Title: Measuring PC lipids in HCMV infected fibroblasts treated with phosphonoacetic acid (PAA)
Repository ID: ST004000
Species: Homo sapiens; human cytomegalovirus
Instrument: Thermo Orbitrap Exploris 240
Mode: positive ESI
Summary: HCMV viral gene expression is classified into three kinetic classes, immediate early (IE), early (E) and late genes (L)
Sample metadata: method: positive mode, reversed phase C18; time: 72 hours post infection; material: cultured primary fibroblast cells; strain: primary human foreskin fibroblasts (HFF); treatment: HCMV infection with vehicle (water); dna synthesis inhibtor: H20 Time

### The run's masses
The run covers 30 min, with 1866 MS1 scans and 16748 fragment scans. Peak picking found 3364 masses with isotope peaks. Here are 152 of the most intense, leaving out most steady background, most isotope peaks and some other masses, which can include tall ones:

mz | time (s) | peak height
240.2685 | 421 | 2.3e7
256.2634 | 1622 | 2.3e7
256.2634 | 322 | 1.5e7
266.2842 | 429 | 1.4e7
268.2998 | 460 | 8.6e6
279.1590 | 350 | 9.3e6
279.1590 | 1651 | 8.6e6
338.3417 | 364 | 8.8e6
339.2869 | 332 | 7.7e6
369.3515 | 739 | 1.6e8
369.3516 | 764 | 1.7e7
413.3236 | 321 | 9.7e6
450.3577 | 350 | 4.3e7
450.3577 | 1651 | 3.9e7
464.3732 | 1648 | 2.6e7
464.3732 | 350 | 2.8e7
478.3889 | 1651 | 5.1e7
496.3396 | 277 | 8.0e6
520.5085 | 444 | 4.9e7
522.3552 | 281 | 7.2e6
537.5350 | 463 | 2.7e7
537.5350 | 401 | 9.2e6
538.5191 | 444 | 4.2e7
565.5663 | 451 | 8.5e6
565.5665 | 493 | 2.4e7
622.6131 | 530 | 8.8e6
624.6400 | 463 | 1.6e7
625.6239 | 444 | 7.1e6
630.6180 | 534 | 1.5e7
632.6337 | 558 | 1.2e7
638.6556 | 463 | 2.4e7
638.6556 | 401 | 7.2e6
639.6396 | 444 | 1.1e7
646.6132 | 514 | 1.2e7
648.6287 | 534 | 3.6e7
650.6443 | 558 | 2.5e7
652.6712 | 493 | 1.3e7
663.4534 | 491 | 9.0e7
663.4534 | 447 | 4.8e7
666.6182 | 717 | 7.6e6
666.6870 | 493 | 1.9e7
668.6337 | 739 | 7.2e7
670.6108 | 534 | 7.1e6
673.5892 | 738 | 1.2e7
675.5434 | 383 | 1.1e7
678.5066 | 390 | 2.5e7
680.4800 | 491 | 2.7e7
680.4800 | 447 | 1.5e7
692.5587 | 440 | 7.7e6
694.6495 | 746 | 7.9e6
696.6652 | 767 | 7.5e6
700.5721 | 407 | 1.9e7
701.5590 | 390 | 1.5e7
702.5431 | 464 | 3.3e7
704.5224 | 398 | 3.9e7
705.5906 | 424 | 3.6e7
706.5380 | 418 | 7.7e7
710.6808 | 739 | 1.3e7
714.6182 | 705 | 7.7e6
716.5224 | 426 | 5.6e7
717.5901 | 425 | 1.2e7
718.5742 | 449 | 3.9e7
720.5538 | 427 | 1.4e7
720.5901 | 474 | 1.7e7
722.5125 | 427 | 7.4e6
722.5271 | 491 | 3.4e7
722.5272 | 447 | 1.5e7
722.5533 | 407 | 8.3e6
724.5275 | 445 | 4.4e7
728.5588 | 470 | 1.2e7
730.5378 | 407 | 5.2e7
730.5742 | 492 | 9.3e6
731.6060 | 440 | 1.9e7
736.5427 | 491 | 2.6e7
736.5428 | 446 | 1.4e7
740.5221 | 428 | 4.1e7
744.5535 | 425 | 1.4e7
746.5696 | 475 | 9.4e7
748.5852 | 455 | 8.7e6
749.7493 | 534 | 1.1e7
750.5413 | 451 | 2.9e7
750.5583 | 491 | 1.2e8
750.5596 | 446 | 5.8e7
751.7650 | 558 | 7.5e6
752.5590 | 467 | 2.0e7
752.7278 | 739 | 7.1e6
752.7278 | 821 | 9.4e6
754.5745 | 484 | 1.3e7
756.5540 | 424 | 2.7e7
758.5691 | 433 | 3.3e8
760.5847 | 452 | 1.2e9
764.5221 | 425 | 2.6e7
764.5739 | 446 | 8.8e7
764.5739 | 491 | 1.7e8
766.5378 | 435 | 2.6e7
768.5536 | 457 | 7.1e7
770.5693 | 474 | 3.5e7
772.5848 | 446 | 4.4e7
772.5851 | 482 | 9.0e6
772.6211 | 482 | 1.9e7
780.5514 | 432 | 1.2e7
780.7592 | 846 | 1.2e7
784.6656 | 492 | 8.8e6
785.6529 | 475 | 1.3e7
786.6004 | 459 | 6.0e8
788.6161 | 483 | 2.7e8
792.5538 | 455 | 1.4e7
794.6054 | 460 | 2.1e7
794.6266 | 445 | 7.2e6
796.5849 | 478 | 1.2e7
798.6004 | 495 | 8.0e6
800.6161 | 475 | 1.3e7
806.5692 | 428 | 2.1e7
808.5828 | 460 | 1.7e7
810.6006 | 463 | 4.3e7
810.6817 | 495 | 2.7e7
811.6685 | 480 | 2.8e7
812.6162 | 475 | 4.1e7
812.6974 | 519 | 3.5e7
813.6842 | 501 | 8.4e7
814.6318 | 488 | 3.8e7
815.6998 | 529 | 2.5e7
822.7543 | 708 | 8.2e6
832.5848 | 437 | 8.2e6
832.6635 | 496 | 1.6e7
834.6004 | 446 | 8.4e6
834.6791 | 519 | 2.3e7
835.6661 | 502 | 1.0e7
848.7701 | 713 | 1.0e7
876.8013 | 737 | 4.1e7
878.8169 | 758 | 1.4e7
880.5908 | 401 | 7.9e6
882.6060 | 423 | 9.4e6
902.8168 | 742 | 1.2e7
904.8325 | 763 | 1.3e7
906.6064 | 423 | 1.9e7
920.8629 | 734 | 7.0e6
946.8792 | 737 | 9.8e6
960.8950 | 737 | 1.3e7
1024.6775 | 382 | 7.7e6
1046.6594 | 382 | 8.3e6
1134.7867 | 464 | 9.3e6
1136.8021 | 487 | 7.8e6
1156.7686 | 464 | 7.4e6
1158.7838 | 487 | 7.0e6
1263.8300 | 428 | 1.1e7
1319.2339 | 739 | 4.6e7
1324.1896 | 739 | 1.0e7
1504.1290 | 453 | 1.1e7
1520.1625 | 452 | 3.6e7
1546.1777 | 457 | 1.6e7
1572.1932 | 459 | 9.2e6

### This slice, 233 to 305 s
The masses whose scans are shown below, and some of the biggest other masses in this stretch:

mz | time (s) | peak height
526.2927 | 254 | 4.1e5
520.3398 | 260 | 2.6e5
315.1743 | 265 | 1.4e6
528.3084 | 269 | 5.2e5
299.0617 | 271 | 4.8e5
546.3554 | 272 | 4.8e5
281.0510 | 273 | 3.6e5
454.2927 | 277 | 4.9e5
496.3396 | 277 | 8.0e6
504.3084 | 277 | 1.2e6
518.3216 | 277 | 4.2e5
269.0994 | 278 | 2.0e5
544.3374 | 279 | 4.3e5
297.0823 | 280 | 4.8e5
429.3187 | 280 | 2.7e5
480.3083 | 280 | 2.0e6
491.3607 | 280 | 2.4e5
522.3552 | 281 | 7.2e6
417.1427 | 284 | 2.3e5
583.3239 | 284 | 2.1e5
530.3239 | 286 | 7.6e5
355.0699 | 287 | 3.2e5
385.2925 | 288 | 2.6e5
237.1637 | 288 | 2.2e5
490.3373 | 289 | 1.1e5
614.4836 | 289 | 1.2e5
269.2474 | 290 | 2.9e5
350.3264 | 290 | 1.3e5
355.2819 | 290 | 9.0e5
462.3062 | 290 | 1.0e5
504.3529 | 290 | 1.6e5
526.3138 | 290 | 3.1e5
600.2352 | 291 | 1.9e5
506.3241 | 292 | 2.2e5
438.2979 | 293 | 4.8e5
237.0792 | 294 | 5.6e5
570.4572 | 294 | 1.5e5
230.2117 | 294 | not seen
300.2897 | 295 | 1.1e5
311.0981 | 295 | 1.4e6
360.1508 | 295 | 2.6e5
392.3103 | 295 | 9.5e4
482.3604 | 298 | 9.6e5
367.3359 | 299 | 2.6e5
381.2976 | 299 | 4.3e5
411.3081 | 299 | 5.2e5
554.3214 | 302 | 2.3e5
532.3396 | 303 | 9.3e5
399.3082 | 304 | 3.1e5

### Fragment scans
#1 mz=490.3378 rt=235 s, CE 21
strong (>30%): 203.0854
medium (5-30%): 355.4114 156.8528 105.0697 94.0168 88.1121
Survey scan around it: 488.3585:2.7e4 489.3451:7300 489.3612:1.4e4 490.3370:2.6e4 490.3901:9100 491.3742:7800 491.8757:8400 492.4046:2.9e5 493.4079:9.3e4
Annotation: No confident formula. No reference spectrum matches.

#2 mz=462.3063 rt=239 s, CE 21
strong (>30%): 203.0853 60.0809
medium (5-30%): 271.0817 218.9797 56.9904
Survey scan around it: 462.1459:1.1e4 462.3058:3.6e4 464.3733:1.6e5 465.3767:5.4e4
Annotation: Candidate ion formulas, none certain: C23H44NO8+, score 0.31. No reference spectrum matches.

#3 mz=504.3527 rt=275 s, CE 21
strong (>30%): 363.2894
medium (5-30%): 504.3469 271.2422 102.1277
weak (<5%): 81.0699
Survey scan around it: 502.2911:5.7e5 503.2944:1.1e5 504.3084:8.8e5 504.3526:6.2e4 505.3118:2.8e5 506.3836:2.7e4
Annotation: Candidate ion formulas, none certain: C26H50NO8+, score 0.62. Assuming C26H50NO8+: peaks explained: 363.2894 C23H39O3+, 271.2422 C20H31+, 102.1277 C6H16N+. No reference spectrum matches. The spectrum may be mixed.

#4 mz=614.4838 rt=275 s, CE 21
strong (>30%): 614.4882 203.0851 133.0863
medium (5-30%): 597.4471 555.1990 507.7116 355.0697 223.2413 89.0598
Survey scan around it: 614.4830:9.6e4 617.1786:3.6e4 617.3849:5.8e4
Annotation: No confident formula. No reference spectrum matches.

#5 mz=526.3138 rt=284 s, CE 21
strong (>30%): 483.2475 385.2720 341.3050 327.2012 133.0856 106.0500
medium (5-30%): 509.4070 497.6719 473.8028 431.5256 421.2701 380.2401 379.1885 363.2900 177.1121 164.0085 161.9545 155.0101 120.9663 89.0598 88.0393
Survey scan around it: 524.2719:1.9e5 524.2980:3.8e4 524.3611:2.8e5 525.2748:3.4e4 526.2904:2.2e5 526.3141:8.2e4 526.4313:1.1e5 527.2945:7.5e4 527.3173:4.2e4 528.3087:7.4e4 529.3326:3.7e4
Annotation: A weak lead: LPS 18:0, C24H48NO9P, [M+H]+. Estimated probability 0.63. The spectrum may be mixed.
Assigned peaks: m/z 88.0393 C3H6NO2+; m/z 89.0598 C4H9O2+; m/z 106.0500 C3H8NO3+; m/z 133.0856 C6H13O3+; m/z 155.0101 C3H8O5P+; m/z 177.1121 C8H17O4+; m/z 341.3050 C21H41O3+; m/z 363.2900 C23H39O3+; m/z 379.1885 C17H32O7P+; m/z 385.2720 C18H42O6P+; m/z 421.2701 C21H42O6P+

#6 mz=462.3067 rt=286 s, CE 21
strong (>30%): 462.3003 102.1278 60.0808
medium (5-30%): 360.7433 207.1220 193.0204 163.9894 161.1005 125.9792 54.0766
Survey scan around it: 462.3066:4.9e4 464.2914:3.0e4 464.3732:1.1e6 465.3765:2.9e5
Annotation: Candidate ion formulas, none certain: C23H44NO8+, score 0.30. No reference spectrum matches.

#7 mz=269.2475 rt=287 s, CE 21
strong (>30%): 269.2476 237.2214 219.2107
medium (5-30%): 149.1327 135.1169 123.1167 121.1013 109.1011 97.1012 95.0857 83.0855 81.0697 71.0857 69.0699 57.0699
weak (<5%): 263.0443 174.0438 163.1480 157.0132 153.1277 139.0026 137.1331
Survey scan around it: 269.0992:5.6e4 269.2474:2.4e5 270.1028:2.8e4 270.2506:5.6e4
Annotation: Composition C17H33O2+; not identified further. Estimated probability 1.00. Likely class: Fatty Acyls.
Assigned peaks: m/z 57.0699 C4H9+; m/z 69.0699 C5H9+; m/z 71.0857 C5H11+; m/z 81.0697 C6H9+; m/z 83.0855 C6H11+; m/z 95.0857 C7H11+; m/z 97.1012 C7H13+; m/z 109.1011 C8H13+; m/z 121.1013 C9H13+; m/z 123.1167 C9H15+; m/z 135.1169 C10H15+; m/z 137.1331 C10H17+; m/z 153.1277 C10H17O+; m/z 219.2107 C16H27+; m/z 237.2214 C16H29O+; m/z 269.2476 C17H33O2+ precursor
Possible structures for C17H34O3 [M+H-H2O]+ (probability): methyl 7-hydroxyhexadecanoate, CCCCCCCCCC(O)CCCCCC(=O)OC (7%); methyl 10-hydroxyhexadecanoate, CCCCCCC(O)CCCCCCCCC(=O)OC (7%); methyl 8-hydroxyhexadecanoate, CCCCCCCCC(O)CCCCCCC(=O)OC (6%); methyl 6-hydroxyhexadecanoate, CCCCCCCCCCC(O)CCCCC(=O)OC (5%); methyl 9-hydroxyhexadecanoate, CCCCCCCC(O)CCCCCCCC(=O)OC (3%); not listed (72%)

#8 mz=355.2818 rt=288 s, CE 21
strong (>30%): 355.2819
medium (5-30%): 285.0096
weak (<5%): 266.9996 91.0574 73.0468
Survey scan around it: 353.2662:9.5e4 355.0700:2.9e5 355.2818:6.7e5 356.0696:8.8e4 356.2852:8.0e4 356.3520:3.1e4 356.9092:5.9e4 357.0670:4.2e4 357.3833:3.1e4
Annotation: Likely siloxane background ion. Estimated probability 0.95.

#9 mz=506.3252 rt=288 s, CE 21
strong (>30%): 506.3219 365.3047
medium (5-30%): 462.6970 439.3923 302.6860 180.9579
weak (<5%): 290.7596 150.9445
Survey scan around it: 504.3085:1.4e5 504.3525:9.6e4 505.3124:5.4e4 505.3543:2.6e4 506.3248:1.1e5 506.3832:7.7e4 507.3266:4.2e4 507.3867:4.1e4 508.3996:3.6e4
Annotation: LPE 20:2, C25H48NO7P, [M+H]+; lysophosphatidylethanolamine by its class-specific fragments.
Assigned peaks: m/z 365.3047 C23H41O3+; m/z 506.3219 C25H49NO7P+ precursor

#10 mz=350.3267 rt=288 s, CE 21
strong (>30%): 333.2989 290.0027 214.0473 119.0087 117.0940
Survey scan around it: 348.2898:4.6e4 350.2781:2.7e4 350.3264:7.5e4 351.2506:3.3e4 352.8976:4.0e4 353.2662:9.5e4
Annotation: Ion formula probably C19H44NO4+. A better scan would help confirm this.

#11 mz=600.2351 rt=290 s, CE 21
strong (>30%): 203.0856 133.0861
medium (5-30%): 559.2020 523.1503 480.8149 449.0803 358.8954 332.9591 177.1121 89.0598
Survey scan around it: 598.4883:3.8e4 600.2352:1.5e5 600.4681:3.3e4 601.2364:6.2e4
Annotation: Candidate ion formulas, none certain: C20H42NO19+, score 0.17. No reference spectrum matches.

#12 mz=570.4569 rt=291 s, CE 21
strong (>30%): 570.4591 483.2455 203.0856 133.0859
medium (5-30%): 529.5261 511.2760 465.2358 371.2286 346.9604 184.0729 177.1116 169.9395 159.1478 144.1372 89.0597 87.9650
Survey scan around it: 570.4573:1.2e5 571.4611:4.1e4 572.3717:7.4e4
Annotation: Ion formula probably C29H64NO9+. A better scan would help confirm this.

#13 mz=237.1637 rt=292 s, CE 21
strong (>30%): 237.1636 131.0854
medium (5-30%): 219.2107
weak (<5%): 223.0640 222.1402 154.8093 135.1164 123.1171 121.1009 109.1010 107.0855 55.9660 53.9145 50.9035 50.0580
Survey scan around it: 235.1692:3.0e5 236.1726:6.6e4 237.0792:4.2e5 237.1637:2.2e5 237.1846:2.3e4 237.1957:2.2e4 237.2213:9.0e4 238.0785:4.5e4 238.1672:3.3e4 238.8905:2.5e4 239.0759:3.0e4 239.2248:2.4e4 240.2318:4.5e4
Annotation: Composition C18H21+; not identified further. Estimated probability 0.99.
Assigned peaks: m/z 107.0855 C8H11+; m/z 123.1171 C9H15+; m/z 131.0854 C10H11+; m/z 135.1164 C10H15+; m/z 237.1636 C18H21+ precursor
Possible structures (probability): 1,1-bis(3,5-dimethylphenyl)ethanol, Cc1cc(C)cc(C(C)(O)c2cc(C)cc(C)c2)c1 as [M+H-H2O]+ (8%); 4-[1-(3,4-dimethylphenyl)ethenyl]-1,2-dimethylbenzene, C=C(c1ccc(C)c(C)c1)c1ccc(C)c(C)c1 as [M+H]+ (5%); 1-[1-(3,5-dimethylphenyl)ethenyl]-3,5-dimethylbenzene, C=C(c1cc(C)cc(C)c1)c1cc(C)cc(C)c1 as [M+H]+ (4%); 1,1-bis(2,5-dimethylphenyl)ethanol, Cc1ccc(C)c(C(C)(O)c2cc(C)ccc2C)c1 as [M+H-H2O]+ (3%); not listed (80%)

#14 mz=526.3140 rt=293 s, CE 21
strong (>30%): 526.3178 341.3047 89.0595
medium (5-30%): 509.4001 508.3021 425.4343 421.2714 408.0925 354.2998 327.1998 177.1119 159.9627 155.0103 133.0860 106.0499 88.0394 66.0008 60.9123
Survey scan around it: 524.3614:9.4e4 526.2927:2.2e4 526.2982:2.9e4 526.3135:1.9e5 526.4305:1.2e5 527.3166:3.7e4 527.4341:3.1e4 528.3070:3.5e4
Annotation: Tentative: LPS 18:0 (C24H48NO9P, [M+H]+).
Assigned peaks: m/z 106.0499 C3H8NO3+; m/z 133.0860 C6H13O3+; m/z 155.0103 C3H8O5P+; m/z 177.1119 C8H17O4+; m/z 341.3047 C21H41O3+; m/z 354.2998 C21H40NO3+; m/z 421.2714 C21H42O6P+; m/z 526.3178 C24H49NO9P+ precursor

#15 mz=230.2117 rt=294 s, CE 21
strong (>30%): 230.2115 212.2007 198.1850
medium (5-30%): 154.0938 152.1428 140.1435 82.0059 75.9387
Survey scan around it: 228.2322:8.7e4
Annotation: C13H28NO2+; most likely C13H27NO2 as [M+H]+. No structure assigned. Estimated probability 0.88.
Assigned peaks: m/z 140.1435 C9H18N+; m/z 152.1428 C10H18N+; m/z 198.1850 C12H24NO+; m/z 212.2007 C13H26NO+; m/z 230.2115 C13H28NO2+ precursor

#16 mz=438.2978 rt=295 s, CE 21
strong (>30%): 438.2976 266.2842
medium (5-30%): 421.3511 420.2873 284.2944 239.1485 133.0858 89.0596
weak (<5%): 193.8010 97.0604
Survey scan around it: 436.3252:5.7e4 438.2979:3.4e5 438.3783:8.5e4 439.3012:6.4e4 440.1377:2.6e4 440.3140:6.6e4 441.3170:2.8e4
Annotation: [M+H]+ of LPE O-16:1, C21H44NO6P. Estimated probability 0.94.
Assigned peaks: m/z 266.2842 C18H36N+; m/z 284.2944 C18H38NO+; m/z 420.2873 C21H43NO5P+; m/z 438.2976 C21H45NO6P+ precursor

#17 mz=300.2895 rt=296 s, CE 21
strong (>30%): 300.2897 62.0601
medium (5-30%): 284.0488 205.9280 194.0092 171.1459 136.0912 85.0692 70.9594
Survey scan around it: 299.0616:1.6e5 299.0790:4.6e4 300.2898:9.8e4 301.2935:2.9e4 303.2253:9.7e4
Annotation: NAE 16:0, C18H37NO2, [M+H]+; N-acylethanolamine by its class-specific fragments.
Assigned peaks: m/z 62.0601 C2H8NO+; m/z 300.2897 C18H38NO2+ precursor

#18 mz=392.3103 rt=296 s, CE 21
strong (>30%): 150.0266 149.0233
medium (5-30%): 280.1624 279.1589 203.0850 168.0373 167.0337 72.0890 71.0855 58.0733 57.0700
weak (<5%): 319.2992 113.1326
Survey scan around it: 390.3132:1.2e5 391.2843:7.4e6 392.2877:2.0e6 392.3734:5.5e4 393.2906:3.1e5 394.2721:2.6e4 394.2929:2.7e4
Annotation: No confident formula. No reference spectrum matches. The spectrum may be mixed.

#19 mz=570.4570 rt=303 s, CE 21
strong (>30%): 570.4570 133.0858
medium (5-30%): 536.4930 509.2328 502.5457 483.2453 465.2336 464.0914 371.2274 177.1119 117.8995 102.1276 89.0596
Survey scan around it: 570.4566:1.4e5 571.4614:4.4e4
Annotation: Composition C29H64NO9+; not identified further. A better scan would help confirm this. Estimated probability 0.95.
Assigned peaks: m/z 89.0596 C4H9O2+; m/z 133.0858 C6H13O3+; m/z 177.1119 C8H17O4+; m/z 371.2274 C16H35O9+; m/z 570.4570 C29H64NO9+ precursor

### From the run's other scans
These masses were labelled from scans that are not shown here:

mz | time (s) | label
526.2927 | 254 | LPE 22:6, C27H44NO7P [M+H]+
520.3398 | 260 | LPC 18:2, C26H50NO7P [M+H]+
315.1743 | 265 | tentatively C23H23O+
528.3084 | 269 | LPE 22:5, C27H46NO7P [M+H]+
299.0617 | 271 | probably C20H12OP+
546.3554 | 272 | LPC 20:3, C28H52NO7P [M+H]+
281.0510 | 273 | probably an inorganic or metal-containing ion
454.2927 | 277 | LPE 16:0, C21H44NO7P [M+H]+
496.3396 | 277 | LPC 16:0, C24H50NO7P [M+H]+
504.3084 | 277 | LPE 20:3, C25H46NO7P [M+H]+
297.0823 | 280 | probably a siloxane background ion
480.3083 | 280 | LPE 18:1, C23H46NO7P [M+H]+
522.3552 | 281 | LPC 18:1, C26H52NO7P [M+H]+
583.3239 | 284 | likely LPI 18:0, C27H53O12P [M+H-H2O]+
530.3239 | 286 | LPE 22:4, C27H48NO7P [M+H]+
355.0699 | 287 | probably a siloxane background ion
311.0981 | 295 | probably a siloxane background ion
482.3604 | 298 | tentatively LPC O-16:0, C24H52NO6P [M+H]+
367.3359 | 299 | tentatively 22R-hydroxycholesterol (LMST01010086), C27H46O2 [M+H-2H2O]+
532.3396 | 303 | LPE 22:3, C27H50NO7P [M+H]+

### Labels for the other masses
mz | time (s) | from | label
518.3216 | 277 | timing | probably [M+Na]+ of the molecule that gives 496.3396 (LPC 16:0)
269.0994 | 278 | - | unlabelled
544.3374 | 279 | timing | probably [M+Na]+ of the molecule that gives 522.3552 (LPC 18:1)
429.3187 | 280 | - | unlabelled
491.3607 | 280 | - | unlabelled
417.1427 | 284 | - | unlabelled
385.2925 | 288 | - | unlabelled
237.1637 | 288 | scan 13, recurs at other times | C18H21+ (perhaps background, or a peak's tail)
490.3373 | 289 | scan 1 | unlabelled
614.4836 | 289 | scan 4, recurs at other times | unlabelled (perhaps background, or a peak's tail)
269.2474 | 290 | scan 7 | C17H33O2+
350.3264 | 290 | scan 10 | tentatively C19H44NO4+
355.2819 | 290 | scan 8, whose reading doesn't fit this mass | unlabelled
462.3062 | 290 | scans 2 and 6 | unlabelled
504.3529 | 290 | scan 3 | unlabelled
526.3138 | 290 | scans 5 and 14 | tentatively LPS 18:0, C24H48NO9P [M+H]+ (the spectrum may be mixed)
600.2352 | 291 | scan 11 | unlabelled
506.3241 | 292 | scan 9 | LPE 20:2, C25H48NO7P [M+H]+
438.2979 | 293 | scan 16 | LPE O-16:1, C21H44NO6P [M+H]+
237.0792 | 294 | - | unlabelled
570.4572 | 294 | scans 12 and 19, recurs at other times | tentatively C29H64NO9+ (perhaps background, or a peak's tail)
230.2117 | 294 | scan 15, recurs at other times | probably C13H27NO2 [M+H]+ (not in the survey scan, so doubtful) (perhaps background, or a peak's tail)
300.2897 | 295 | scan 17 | NAE 16:0, C18H37NO2 [M+H]+
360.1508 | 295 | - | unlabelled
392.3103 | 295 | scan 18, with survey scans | probably an isotope peak of 390.3133
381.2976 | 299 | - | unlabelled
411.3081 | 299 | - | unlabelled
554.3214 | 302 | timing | probably [M+Na]+ of the molecule that gives 532.3396 (LPE 22:3)
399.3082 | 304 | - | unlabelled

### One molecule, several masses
- At 277 s, 2 masses probably come from one molecule, LPC 16:0 (C24H50NO7P): 496.3396 [M+H]+ and 518.3216 [M+Na]+.
- At 281 s, 2 masses probably come from one molecule, LPC 18:1 (C26H52NO7P): 522.3552 [M+H]+ and 544.3374 [M+Na]+.
- At 303 s, 2 masses probably come from one molecule, LPE 22:3 (C27H50NO7P): 532.3396 [M+H]+ and 554.3214 [M+Na]+.